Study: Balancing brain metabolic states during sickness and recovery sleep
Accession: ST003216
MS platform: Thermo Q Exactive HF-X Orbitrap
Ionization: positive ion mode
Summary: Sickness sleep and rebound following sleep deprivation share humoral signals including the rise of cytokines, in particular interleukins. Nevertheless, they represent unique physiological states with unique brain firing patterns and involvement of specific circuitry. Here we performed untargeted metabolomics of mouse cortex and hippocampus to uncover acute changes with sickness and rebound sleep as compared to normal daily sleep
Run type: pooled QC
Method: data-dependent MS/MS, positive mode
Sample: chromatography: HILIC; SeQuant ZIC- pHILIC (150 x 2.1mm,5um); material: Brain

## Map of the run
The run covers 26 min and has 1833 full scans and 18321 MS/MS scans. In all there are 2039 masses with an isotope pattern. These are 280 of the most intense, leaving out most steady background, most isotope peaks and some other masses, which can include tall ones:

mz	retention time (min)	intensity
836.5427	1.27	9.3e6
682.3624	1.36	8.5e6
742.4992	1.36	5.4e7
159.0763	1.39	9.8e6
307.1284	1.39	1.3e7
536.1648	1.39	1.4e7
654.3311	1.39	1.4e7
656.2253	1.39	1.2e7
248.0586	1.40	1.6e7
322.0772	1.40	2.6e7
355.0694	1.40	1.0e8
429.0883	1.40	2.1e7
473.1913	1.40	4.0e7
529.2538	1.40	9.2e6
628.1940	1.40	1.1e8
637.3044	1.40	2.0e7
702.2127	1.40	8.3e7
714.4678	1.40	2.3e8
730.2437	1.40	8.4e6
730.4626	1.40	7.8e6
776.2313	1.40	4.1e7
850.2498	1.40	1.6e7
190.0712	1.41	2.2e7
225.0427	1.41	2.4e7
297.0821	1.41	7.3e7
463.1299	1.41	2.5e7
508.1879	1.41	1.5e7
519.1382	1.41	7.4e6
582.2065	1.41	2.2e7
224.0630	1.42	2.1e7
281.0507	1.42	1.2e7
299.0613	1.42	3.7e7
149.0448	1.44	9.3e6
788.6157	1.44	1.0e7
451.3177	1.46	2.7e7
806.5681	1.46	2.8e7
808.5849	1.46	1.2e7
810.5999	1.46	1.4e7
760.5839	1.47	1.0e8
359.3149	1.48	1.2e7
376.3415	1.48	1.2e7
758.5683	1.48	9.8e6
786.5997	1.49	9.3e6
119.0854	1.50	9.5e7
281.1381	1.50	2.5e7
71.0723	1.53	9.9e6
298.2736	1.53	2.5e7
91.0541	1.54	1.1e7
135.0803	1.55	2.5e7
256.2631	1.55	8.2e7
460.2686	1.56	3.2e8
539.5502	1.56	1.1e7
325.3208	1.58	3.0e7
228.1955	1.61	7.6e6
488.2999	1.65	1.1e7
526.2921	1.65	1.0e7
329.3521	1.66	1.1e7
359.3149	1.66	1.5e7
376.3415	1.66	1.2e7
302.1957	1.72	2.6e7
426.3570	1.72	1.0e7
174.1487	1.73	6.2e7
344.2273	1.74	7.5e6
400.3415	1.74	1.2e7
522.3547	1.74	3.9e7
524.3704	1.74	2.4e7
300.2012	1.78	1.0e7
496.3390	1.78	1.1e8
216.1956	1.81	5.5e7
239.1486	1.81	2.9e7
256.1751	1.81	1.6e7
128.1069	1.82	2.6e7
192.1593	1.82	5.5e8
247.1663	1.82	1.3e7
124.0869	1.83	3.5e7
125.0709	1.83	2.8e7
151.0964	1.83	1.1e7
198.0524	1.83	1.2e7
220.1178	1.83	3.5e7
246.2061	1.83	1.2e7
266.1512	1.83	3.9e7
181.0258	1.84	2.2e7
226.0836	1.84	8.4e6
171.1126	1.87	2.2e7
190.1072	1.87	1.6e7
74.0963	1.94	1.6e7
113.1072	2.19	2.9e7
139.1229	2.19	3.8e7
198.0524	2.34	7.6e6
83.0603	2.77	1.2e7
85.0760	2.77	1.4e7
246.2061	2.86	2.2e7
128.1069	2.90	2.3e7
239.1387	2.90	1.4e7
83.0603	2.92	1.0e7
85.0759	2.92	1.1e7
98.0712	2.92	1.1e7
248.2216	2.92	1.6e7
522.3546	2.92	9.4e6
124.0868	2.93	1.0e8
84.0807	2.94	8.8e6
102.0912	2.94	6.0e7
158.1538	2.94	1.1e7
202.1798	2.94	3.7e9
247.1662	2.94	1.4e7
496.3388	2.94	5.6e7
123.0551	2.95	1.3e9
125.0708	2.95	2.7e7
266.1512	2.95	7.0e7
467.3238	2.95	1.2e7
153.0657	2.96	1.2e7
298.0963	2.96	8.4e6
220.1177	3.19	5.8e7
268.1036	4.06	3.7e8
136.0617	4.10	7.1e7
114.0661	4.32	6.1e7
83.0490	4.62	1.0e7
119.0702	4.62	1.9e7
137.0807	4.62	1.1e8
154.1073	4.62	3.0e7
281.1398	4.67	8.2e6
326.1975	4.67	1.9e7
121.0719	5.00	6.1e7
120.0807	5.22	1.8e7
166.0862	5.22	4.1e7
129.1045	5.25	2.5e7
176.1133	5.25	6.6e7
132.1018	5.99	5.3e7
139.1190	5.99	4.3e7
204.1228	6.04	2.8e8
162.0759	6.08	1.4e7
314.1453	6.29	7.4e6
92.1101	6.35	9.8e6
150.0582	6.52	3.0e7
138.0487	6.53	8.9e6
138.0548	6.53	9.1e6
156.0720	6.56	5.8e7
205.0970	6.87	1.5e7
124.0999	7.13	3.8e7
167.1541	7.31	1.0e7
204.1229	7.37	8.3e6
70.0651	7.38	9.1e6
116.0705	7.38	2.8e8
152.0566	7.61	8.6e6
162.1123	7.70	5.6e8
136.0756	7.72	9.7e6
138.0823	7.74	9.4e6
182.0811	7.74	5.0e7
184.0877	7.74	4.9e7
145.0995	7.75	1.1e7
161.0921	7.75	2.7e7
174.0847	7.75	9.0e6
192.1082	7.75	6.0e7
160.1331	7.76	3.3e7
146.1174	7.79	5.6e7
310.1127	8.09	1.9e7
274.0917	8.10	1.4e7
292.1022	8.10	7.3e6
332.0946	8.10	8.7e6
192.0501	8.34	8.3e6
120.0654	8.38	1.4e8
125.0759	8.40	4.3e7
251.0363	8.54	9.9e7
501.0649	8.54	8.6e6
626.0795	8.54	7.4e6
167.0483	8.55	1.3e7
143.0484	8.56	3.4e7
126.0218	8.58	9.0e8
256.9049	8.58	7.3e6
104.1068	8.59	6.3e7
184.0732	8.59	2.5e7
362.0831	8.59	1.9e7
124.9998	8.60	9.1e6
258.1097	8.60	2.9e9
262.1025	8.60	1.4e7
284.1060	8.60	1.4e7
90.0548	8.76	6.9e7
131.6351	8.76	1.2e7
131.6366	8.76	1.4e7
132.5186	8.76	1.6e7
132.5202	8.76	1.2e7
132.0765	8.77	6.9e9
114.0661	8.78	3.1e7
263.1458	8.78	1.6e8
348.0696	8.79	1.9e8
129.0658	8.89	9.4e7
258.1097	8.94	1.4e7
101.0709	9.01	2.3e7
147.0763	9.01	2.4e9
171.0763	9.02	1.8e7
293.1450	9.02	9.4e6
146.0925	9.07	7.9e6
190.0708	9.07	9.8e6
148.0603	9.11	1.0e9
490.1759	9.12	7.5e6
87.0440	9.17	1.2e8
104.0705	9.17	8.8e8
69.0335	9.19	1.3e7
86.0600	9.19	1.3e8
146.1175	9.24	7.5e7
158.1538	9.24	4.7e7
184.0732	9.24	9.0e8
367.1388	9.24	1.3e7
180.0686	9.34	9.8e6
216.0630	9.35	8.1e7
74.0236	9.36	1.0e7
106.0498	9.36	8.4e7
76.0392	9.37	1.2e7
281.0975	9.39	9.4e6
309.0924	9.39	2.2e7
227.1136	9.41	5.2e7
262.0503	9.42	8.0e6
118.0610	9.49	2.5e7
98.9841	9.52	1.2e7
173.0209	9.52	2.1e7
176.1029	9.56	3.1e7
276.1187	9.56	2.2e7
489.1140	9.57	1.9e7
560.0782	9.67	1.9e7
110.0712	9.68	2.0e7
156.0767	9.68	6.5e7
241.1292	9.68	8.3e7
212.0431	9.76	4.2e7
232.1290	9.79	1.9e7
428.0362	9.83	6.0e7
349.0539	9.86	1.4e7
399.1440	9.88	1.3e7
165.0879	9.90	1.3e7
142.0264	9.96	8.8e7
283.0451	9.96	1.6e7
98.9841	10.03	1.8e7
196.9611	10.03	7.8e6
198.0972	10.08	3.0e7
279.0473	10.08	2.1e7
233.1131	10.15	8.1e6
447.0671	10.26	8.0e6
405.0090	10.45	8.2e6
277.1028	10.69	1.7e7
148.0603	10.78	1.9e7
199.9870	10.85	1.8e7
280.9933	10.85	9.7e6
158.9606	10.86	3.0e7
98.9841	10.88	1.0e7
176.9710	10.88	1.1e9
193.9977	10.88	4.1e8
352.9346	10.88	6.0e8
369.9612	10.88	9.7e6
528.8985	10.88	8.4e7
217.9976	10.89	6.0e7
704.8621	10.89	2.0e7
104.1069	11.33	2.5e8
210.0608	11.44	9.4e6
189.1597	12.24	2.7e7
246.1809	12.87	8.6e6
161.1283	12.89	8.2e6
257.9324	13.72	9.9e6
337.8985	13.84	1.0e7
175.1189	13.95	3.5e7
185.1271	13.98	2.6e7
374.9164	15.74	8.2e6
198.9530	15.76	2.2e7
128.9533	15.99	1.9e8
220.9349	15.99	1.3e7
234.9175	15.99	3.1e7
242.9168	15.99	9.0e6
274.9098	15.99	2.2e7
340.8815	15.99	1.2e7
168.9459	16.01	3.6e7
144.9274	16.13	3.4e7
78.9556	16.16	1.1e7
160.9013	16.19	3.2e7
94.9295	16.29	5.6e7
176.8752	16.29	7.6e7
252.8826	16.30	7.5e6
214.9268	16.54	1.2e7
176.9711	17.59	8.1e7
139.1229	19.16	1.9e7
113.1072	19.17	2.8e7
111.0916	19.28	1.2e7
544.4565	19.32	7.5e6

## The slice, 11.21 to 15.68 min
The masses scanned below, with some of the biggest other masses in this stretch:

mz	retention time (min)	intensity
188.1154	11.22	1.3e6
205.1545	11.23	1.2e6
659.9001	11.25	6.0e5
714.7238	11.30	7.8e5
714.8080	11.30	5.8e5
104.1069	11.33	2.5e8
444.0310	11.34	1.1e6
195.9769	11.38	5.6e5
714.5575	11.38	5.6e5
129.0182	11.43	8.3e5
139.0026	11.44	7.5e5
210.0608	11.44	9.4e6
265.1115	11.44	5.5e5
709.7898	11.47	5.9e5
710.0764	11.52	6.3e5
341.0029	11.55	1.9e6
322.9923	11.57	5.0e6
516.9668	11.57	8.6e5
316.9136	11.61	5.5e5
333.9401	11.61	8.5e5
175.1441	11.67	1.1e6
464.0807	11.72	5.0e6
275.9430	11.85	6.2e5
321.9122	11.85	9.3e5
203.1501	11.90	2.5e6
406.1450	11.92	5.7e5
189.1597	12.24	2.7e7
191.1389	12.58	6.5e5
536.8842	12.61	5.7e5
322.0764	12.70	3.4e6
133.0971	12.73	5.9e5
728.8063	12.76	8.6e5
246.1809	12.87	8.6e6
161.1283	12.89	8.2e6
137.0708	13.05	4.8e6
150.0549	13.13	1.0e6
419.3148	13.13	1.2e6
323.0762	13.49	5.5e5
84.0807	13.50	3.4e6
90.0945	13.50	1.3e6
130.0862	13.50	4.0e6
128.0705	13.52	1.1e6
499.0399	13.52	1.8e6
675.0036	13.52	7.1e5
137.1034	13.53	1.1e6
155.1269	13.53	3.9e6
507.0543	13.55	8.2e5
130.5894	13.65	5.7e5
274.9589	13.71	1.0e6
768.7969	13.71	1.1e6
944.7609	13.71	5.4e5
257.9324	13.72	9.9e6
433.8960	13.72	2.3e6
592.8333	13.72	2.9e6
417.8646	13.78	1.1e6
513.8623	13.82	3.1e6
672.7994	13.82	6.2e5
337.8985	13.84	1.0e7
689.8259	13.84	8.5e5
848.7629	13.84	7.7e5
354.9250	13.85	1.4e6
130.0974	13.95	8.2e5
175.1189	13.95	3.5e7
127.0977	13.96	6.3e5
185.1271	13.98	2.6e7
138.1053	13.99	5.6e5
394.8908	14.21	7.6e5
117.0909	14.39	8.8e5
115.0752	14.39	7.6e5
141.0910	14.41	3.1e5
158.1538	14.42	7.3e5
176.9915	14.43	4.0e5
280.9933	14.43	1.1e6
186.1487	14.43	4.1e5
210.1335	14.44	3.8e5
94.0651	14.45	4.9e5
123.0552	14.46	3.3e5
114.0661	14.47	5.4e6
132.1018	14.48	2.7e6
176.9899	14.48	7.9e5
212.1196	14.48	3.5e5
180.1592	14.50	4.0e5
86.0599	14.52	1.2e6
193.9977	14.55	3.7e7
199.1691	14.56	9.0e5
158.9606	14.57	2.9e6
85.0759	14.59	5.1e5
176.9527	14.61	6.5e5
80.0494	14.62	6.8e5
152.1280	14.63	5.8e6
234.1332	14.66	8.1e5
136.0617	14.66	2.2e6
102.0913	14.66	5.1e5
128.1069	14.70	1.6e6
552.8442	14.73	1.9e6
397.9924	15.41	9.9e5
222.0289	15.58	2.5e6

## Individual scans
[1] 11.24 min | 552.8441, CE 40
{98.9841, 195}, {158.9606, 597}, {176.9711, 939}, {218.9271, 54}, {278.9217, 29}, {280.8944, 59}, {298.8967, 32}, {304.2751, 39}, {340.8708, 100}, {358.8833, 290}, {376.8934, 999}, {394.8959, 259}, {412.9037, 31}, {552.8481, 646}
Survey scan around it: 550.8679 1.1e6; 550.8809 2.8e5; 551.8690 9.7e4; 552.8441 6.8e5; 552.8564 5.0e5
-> Reads as inorganic or metal-containing ion.

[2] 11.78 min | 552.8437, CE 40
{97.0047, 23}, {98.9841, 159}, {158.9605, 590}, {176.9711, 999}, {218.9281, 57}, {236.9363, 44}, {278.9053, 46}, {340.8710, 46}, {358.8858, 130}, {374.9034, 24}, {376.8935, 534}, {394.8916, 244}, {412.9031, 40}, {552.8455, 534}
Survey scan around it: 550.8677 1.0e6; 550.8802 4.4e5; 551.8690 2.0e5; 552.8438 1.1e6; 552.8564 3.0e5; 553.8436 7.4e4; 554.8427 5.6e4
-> Reads as inorganic or metal-containing ion.

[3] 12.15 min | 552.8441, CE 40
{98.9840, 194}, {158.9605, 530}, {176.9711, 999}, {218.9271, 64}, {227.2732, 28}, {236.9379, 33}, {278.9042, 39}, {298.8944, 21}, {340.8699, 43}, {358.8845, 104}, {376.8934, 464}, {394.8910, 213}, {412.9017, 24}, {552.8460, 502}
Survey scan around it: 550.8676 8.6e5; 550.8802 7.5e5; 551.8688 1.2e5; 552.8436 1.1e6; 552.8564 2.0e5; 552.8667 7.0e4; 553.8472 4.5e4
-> Reads as inorganic or metal-containing ion.

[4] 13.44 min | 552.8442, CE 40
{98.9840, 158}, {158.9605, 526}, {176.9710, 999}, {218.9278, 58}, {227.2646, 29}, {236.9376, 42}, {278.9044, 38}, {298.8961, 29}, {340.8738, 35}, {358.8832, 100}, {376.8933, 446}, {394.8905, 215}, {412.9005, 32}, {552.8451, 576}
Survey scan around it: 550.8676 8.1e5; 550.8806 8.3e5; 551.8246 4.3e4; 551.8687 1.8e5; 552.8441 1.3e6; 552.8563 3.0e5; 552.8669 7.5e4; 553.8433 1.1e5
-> Reads as inorganic or metal-containing ion.

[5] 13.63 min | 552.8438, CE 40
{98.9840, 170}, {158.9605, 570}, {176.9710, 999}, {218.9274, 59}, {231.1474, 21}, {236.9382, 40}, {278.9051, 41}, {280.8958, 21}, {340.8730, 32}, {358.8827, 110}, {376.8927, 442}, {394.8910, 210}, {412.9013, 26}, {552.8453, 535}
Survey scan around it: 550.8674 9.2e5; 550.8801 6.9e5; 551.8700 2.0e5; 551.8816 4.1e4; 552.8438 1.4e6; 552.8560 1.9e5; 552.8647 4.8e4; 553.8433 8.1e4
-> Reads as inorganic or metal-containing ion.

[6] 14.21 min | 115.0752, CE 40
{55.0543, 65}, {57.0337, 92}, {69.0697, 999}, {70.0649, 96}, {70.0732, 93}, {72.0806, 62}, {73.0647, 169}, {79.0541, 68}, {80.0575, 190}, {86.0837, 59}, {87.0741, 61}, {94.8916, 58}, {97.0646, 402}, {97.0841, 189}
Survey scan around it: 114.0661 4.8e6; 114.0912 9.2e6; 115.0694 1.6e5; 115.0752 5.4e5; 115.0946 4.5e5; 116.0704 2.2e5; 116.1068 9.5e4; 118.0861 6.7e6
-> C6H11O2+; most likely C6H10O2 as [M+H]+. No structure assigned.
Structure candidates for C6H10O2 [M+H]+, most likely first:
- Caprolactone, O=C1CCCCCO1 26%
- Hexane-2,5-dione, CC(=O)CCC(C)=O 4%
- Gamma-Caprolactone, CCC1CCC(=O)O1 4%
- 3,4-hexanedione, CCC(=O)C(=O)CC 4%
- other 62%
Peak assignments:
- 97.0646 = C6H9O+ loss of H2O
- 79.0541 = C6H7+ loss of 2 H2O
- 73.0647 = C4H9O+ loss of C2H2O
- 69.0697 = C5H9+ loss of CH2O2
- 57.0337 = C3H5O+ loss of C3H6O
- 55.0543 = C4H7+ loss of C2H4O2

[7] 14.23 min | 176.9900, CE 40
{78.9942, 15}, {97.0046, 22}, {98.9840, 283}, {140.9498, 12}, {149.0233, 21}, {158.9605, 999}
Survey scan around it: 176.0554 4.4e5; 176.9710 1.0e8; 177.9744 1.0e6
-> Reads as inorganic or metal-containing ion. The spectrum may be mixed.

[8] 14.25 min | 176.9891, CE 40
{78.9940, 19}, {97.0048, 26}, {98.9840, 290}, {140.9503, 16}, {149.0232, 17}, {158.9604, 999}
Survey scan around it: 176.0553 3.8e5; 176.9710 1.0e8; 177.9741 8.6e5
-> Reads as inorganic or metal-containing ion. The spectrum may be mixed.

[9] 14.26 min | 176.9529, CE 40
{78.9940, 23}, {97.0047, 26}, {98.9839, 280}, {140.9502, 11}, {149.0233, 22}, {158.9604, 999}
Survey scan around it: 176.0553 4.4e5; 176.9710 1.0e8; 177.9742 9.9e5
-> Reads as inorganic or metal-containing ion. The spectrum may be mixed.

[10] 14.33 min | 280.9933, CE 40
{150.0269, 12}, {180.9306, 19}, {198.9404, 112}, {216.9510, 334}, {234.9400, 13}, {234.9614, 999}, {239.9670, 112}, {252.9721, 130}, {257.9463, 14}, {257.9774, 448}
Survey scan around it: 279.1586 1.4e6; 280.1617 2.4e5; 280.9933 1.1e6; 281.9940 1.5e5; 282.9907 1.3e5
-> Reads as inorganic or metal-containing ion.

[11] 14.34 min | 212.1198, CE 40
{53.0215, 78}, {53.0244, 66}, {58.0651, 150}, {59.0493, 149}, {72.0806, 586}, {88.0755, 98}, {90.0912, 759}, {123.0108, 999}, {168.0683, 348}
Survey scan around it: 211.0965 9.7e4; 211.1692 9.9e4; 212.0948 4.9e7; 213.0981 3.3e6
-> Low-mass fragments fit 72.0806 C4H10N+, 58.0651 C3H8N+. No confident formula. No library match. The spectrum may be mixed.

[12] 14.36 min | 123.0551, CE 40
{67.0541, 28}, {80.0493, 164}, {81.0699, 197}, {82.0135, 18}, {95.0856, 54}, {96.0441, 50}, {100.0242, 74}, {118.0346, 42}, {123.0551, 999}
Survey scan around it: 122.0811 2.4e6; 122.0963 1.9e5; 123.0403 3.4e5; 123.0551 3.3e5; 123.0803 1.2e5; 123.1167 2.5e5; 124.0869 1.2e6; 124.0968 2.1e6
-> Composition C6H7N2O+; not identified further. The spectrum may be mixed.

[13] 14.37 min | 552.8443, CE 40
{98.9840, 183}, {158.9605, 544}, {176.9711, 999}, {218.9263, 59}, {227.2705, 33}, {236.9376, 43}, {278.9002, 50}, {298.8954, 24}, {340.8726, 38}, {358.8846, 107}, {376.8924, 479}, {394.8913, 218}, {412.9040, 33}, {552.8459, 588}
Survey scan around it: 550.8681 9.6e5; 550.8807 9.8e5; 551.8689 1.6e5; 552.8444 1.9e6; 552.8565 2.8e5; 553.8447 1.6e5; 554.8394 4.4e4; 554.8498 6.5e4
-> Reads as inorganic or metal-containing ion.

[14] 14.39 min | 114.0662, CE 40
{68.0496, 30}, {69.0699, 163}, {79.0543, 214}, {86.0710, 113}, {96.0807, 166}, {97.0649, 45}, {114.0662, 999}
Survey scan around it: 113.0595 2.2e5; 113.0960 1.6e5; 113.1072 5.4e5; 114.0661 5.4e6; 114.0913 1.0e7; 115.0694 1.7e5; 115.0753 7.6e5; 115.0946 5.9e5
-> Composition C4H8N3O+; not identified further. Another ion of the same compound would help confirm this. The spectrum may be mixed.

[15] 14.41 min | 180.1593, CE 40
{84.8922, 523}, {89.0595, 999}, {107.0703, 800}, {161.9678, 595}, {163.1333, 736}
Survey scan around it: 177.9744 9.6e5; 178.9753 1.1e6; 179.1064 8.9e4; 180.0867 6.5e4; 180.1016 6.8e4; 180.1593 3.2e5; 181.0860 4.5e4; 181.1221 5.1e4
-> Composition C8H22NO3+; not identified further.
Peak assignments:
- 163.1333 = C8H19O3+ loss of NH3
- 107.0703 = C4H11O3+ loss of C4H11N
- 89.0595 = C4H9O2+

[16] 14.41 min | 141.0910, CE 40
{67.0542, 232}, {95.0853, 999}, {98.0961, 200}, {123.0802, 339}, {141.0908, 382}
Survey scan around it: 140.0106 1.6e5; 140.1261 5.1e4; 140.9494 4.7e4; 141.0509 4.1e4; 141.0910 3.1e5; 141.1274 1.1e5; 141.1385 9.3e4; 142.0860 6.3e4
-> C8H13O2+; most likely C8H12O2 as [M+H]+. No structure assigned.
Peak assignments:
- 141.0908 = C8H13O2+ (precursor)
- 123.0802 = C8H11O+ loss of H2O
- 95.0853 = C7H11+ loss of CH2O2
- 67.0542 = C5H7+ loss of C3H6O2

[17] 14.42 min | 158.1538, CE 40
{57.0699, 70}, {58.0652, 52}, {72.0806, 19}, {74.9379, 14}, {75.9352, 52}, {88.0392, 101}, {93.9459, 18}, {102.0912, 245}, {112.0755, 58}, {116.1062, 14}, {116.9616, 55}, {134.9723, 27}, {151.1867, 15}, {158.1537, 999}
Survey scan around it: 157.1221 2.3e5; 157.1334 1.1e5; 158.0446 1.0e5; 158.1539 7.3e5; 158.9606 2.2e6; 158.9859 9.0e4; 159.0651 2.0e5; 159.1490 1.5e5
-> Composition C9H20NO+; not identified further.
Peak assignments:
- 158.1537 = C9H20NO+ (precursor)
- 116.1062 = C6H14NO+ loss of C3H6
- 102.0912 = C5H12NO+ loss of C4H8
- 72.0806 = C4H10N+ loss of C5H10O
- 58.0652 = C3H8N+ loss of C6H12O
- 57.0699 = C4H9+ loss of C5H11NO

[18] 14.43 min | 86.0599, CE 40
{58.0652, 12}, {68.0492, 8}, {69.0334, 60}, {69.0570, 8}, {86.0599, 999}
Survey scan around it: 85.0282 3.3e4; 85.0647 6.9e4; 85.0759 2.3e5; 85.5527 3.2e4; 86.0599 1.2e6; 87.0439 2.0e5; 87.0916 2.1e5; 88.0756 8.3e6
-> Tentatively 2-Pyrrolidinone, OC1=NCCC1 or a related isomer (C4H7NO, [M+H]+).
Structure candidates, most likely first:
- 2-Pyrrolidinone, OC1=NCCC1 as [M+H]+ 33%
- gamma-Aminobutyric acid, NCCCC(=O)O as [M+H-H2O]+ 5%
- other 62%
Peak assignments:
- 86.0599 = C4H8NO+ (precursor)
- 69.0334 = C4H5O+ loss of NH3
- 68.0492 = C4H6N+ loss of H2O
- 58.0652 = C3H8N+ loss of CO

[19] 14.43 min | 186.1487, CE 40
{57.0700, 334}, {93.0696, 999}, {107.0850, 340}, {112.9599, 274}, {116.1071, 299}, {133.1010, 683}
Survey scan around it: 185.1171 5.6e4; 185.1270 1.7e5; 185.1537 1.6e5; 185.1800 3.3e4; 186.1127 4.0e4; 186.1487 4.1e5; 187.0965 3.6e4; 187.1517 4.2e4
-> Composition C10H20NO2+; not identified further.
Peak assignments:
- 133.1010 = C10H13+ loss of 2 H2O + NH3
- 116.1071 = C6H14NO+ loss of C4H6O
- 107.0850 = C8H11+
- 93.0696 = C7H9+
- 57.0700 = C4H9+ loss of C6H11NO2

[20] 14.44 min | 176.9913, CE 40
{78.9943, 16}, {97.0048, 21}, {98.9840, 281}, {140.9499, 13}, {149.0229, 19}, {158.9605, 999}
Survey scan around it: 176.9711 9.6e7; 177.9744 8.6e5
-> Reads as inorganic or metal-containing ion. The spectrum may be mixed.

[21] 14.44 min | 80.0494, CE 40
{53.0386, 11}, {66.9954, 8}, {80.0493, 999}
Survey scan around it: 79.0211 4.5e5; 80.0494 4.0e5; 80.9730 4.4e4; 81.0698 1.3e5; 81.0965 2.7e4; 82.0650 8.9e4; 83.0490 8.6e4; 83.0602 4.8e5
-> Composition C5H6N+; not identified further. May be an in-source fragment.
Peak assignments:
- 80.0493 = C5H6N+ (precursor)
- 53.0386 = C4H5+ loss of HCN

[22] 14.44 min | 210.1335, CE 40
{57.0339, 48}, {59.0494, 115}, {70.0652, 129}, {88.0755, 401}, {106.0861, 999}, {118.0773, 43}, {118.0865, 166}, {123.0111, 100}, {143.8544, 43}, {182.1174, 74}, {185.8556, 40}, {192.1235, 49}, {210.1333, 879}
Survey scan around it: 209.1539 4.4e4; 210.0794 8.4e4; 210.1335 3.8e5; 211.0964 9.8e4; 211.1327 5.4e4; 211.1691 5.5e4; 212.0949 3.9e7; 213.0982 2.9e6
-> Composition C8H20NO5+; not identified further.
Peak assignments:
- 210.1333 = C8H20NO5+ (precursor)
- 192.1235 = C8H18NO4+ loss of H2O
- 118.0865 = C5H12NO2+ loss of C3H8O3
- 106.0861 = C4H12NO2+ loss of C4H8O3
- 88.0755 = C4H10NO+ loss of C4H10O4
- 70.0652 = C4H8N+
- 59.0494 = C3H7O+ loss of C5H13NO4
- 57.0339 = C3H5O+

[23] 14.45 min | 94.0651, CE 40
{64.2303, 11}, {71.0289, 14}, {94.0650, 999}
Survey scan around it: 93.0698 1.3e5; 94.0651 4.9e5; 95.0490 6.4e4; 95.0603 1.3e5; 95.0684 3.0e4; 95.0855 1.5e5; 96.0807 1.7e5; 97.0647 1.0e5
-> Best ion formula, uncertain: C6H8N+. Another ion of the same compound would help confirm this.

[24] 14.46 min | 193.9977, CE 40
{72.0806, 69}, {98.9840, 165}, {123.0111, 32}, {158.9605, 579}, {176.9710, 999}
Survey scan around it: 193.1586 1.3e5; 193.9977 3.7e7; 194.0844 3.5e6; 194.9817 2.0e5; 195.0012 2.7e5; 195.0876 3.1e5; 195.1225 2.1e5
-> Likely Medronic acid, O=P(O)(O)CP(=O)(O)O (CH6O6P2, [M+NH4]+). Class: Organic phosphonic acids and derivatives.
Structure candidates for CH6O6P2 [M+NH4]+, most likely first:
- Medronic acid, O=P(O)(O)CP(=O)(O)O 80%
- other 20%
Peak assignments:
- 176.9710 = CH7O6P2+ loss of NH3
- 158.9605 = CH5O5P2+ loss of H2O + NH3

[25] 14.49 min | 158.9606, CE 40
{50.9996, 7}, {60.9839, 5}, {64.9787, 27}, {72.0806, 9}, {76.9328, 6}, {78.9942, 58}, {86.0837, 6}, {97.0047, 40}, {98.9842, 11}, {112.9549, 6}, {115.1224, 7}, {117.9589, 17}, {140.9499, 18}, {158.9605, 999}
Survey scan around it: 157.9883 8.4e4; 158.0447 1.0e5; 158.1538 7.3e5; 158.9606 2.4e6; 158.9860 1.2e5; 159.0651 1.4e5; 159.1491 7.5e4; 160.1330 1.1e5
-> Composition CH5O5P2+; not identified further. Another ion of the same compound would help confirm this.
Peak assignments:
- 158.9605 = CH5O5P2+ (precursor)
- 140.9499 = CH3O4P2+ loss of H2O
- 112.9549 = H3O3P2+ loss of CH2O2

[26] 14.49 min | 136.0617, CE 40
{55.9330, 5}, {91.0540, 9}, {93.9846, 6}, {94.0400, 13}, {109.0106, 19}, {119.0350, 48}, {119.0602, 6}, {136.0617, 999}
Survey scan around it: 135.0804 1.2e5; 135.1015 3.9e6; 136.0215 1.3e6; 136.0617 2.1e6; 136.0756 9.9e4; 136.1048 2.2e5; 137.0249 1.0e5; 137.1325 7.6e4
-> Composition C5H6N5+; not identified further. Class: Imidazopyrimidines.
Peak assignments:
- 136.0617 = C5H6N5+ (precursor)
- 119.0350 = C5H3N4+ loss of NH3
- 94.0400 = C4H4N3+ loss of CH2N2

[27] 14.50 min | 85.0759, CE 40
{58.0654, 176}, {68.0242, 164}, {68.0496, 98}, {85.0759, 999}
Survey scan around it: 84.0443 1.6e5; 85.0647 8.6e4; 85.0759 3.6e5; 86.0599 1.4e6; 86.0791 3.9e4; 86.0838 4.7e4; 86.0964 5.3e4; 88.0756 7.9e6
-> C4H9N2+; most likely C4H8N2 as [M+H]+. No structure assigned.
Peak assignments:
- 85.0759 = C4H9N2+ (precursor)
- 68.0496 = C4H6N+ loss of NH3
- 58.0654 = C3H8N+ loss of HCN

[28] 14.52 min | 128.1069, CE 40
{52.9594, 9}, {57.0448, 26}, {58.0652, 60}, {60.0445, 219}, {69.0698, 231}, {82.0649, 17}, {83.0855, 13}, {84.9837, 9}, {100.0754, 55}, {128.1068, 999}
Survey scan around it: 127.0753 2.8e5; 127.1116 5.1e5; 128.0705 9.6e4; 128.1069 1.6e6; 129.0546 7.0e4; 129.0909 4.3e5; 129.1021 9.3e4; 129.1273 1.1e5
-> Composition C7H14NO+; not identified further.
Peak assignments:
- 128.1068 = C7H14NO+ (precursor)
- 100.0754 = C5H10NO+ loss of C2H4
- 83.0855 = C6H11+ loss of CH3NO
- 82.0649 = C5H8N+ loss of C2H6O
- 69.0698 = C5H9+ loss of C2H5NO
- 60.0445 = C2H6NO+ loss of C5H8
- 58.0652 = C3H8N+ loss of C4H6O

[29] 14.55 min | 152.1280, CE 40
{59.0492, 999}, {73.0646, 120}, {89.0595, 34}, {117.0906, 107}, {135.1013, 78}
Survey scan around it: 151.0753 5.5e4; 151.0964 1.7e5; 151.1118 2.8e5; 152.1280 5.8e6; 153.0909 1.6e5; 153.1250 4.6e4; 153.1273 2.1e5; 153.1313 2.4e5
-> C6H18NO3+; most likely C6H14O3 as [M+NH4]+. No structure assigned.
Peak assignments:
- 135.1013 = C6H15O3+ loss of NH3
- 117.0906 = C6H13O2+ loss of H2O + NH3
- 73.0646 = C4H9O+
- 59.0492 = C3H7O+

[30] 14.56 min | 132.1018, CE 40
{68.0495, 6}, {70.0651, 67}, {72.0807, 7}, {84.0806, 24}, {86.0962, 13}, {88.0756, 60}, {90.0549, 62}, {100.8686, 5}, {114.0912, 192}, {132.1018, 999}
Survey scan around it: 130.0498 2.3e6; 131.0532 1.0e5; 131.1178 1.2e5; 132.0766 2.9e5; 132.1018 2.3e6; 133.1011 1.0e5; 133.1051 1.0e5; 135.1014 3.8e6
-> C6H13NO2, [M+H]+: 4-(2-Hydroxyethyl)morpholine or an isomer (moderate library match). OCCN1CCOCC1.
Peak assignments:
- 132.1018 = C6H14NO2+ (precursor)
- 114.0912 = C6H12NO+ loss of H2O
- 88.0756 = C4H10NO+ loss of C2H4O
- 86.0962 = C5H12N+ loss of CH2O2
- 84.0806 = C5H10N+ loss of CH4O2
- 70.0651 = C4H8N+ loss of C2H6O2

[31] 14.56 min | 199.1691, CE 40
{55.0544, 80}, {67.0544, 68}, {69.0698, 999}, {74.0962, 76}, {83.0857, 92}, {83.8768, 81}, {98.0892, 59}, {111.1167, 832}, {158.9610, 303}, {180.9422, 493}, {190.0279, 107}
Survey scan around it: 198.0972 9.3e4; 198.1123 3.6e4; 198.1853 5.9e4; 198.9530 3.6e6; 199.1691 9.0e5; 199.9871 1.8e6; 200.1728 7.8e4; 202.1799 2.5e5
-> Composition C12H23O2+; not identified further. May be an in-source fragment.
Peak assignments:
- 111.1167 = C8H15+ loss of C4H8O2
- 83.0857 = C6H11+ loss of C6H12O2
- 69.0698 = C5H9+ loss of C7H14O2
- 67.0544 = C5H7+ loss of C7H16O2
- 55.0544 = C4H7+ loss of C8H16O2

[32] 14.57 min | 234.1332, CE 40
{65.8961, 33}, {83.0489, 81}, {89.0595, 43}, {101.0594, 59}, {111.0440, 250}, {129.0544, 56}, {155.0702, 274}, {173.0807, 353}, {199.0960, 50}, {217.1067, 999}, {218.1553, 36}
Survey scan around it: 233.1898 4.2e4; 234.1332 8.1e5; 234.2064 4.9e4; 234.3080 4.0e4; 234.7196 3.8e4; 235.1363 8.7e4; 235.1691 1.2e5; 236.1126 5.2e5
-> Composition C10H20NO5+; not identified further.
Peak assignments:
- 217.1067 = C10H17O5+ loss of NH3
- 199.0960 = C10H15O4+ loss of H2O + NH3
- 173.0807 = C8H13O4+ loss of C2H7NO
- 155.0702 = C8H11O3+
- 129.0544 = C6H9O3+ loss of C4H11NO2
- 111.0440 = C6H7O2+
- 101.0594 = C5H9O2+ loss of C5H11NO3
- 89.0595 = C4H9O2+ loss of C6H11NO3
- 83.0489 = C5H7O+ loss of C5H13NO4

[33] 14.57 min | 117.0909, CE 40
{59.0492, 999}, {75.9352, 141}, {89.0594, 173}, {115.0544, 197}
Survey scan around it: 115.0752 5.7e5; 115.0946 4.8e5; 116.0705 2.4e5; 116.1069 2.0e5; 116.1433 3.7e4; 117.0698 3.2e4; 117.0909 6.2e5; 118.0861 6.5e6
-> Composition C6H13O2+; not identified further.
Peak assignments:
- 89.0594 = C4H9O2+ loss of C2H4
- 59.0492 = C3H7O+ loss of C3H6O

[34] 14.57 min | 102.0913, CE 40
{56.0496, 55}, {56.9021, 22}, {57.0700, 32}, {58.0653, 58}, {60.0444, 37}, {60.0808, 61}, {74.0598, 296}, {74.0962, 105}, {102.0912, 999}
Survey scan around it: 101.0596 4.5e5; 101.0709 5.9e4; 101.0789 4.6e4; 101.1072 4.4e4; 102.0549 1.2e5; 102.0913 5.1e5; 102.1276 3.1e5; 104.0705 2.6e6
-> Composition C5H12NO+; not identified further.
Peak assignments:
- 102.0912 = C5H12NO+ (precursor)
- 74.0962 = C4H12N+ loss of CO
- 74.0598 = C3H8NO+ loss of C2H4
- 60.0808 = C3H10N+ loss of C2H2O
- 60.0444 = C2H6NO+ loss of C3H6
- 58.0653 = C3H8N+ loss of C2H4O
- 57.0700 = C4H9+ loss of CH3NO
- 56.0496 = C3H6N+ loss of C2H6O

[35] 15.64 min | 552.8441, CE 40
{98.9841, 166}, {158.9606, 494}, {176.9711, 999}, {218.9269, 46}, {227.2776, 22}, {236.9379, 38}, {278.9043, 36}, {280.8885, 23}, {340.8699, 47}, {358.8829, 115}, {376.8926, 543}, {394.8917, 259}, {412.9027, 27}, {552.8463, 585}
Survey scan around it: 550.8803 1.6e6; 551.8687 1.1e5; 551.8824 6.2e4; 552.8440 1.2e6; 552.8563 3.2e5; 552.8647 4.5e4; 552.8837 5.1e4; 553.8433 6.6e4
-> Reads as inorganic or metal-containing ion.

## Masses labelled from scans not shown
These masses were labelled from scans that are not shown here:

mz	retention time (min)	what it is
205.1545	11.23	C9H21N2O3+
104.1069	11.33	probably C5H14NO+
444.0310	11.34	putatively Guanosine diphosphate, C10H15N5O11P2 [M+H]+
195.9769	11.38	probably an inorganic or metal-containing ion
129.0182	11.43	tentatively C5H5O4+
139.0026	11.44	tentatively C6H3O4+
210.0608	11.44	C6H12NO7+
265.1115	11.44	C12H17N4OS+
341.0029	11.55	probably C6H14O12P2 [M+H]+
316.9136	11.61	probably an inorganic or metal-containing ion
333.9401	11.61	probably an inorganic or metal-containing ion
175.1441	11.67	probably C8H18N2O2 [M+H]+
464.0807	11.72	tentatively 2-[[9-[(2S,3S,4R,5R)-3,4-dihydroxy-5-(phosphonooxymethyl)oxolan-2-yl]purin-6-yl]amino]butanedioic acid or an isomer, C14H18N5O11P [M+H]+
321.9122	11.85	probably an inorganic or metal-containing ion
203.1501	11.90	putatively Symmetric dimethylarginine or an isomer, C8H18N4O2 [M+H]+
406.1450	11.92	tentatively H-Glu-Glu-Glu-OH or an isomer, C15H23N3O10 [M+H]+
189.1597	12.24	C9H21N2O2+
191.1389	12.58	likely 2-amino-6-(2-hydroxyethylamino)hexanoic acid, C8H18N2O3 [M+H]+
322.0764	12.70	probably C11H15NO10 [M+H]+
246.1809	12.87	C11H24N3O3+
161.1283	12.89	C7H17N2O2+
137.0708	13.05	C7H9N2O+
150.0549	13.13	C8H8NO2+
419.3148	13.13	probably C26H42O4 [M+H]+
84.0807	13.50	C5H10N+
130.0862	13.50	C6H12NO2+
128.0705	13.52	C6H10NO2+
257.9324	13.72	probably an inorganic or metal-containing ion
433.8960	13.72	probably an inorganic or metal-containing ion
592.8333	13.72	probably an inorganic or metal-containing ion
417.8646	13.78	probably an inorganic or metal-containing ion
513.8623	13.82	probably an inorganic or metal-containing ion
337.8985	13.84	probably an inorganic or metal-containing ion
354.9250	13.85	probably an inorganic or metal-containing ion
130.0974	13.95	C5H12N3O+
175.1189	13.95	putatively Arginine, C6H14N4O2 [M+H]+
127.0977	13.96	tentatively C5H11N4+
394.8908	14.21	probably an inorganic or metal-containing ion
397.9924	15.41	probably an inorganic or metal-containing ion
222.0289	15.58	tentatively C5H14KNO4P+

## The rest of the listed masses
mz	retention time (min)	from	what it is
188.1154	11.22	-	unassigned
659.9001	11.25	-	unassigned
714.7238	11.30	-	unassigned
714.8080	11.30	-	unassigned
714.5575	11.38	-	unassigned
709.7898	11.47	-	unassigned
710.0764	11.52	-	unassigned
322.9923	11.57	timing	probably [M+H-H2O]+ of the molecule that gives 341.0029 (C6H14O12P2)
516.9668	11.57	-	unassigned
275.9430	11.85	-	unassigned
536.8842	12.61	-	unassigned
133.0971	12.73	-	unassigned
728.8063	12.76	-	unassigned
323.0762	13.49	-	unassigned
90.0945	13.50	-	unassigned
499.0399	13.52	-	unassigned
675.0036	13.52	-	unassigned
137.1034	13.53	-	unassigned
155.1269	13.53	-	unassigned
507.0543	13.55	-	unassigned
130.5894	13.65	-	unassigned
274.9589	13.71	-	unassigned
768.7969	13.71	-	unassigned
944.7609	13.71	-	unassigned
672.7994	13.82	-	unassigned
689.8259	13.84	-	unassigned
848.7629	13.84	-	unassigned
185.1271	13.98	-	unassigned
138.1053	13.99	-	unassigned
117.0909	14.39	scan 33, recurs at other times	C6H13O2+ (perhaps background, or a peak's tail)
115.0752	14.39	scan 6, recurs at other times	probably C6H10O2 [M+H]+ (perhaps background, or a peak's tail)
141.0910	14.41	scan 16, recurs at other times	probably C8H12O2 [M+H]+ (perhaps background, or a peak's tail)
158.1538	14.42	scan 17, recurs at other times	C9H20NO+ (perhaps background, or a peak's tail)
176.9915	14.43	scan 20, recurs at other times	probably an inorganic or metal-containing ion (perhaps background, or a peak's tail)
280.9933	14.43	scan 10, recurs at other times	probably an inorganic or metal-containing ion (perhaps background, or a peak's tail)
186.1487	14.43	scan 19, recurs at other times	C10H20NO2+ (perhaps background, or a peak's tail)
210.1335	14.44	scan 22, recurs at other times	C8H20NO5+ (perhaps background, or a peak's tail)
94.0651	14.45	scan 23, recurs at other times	tentatively C6H8N+ (perhaps background, or a peak's tail)
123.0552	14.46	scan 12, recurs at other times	probably C6H7N2O+ (the spectrum may be mixed) (perhaps background, or a peak's tail)
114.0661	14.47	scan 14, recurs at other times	probably C4H8N3O+ (the spectrum may be mixed) (perhaps background, or a peak's tail)
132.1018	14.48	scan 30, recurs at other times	tentatively 4-(2-Hydroxyethyl)morpholine or an isomer, C6H13NO2 [M+H]+, usually a lab contaminant (perhaps background, or a peak's tail)
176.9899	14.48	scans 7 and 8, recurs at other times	probably an inorganic or metal-containing ion (perhaps background, or a peak's tail)
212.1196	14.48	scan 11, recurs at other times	unassigned (perhaps background, or a peak's tail)
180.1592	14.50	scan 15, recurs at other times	C8H22NO3+ (perhaps background, or a peak's tail)
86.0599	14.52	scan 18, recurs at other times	tentatively 2-Pyrrolidinone or an isomer, C4H7NO [M+H]+ (perhaps background, or a peak's tail)
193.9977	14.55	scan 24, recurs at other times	likely Medronic acid, CH6O6P2 [M+NH4]+ (perhaps background, or a peak's tail)
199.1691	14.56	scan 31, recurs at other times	C12H23O2+ (perhaps background, or a peak's tail)
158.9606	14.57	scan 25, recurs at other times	probably CH5O5P2+ (perhaps background, or a peak's tail)
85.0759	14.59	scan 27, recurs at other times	probably C4H8N2 [M+H]+ (perhaps background, or a peak's tail)
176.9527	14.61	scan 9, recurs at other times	probably an inorganic or metal-containing ion (perhaps background, or a peak's tail)
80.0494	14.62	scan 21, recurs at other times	probably C5H6N+ (perhaps background, or a peak's tail)
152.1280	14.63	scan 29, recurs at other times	probably C6H14O3 [M+NH4]+ (perhaps background, or a peak's tail)
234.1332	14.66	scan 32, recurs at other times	C10H20NO5+ (perhaps background, or a peak's tail)
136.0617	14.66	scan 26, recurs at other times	C5H6N5+ (perhaps background, or a peak's tail)
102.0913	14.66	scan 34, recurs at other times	C5H12NO+ (perhaps background, or a peak's tail)
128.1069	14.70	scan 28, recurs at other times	C7H14NO+ (perhaps background, or a peak's tail)
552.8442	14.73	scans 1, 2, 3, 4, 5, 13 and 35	probably an inorganic or metal-containing ion

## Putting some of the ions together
- At 11.55 min, 2 masses probably come from one molecule, C6H14O12P2: 341.0029 [M+H]+ and 322.9923 [M+H-H2O]+.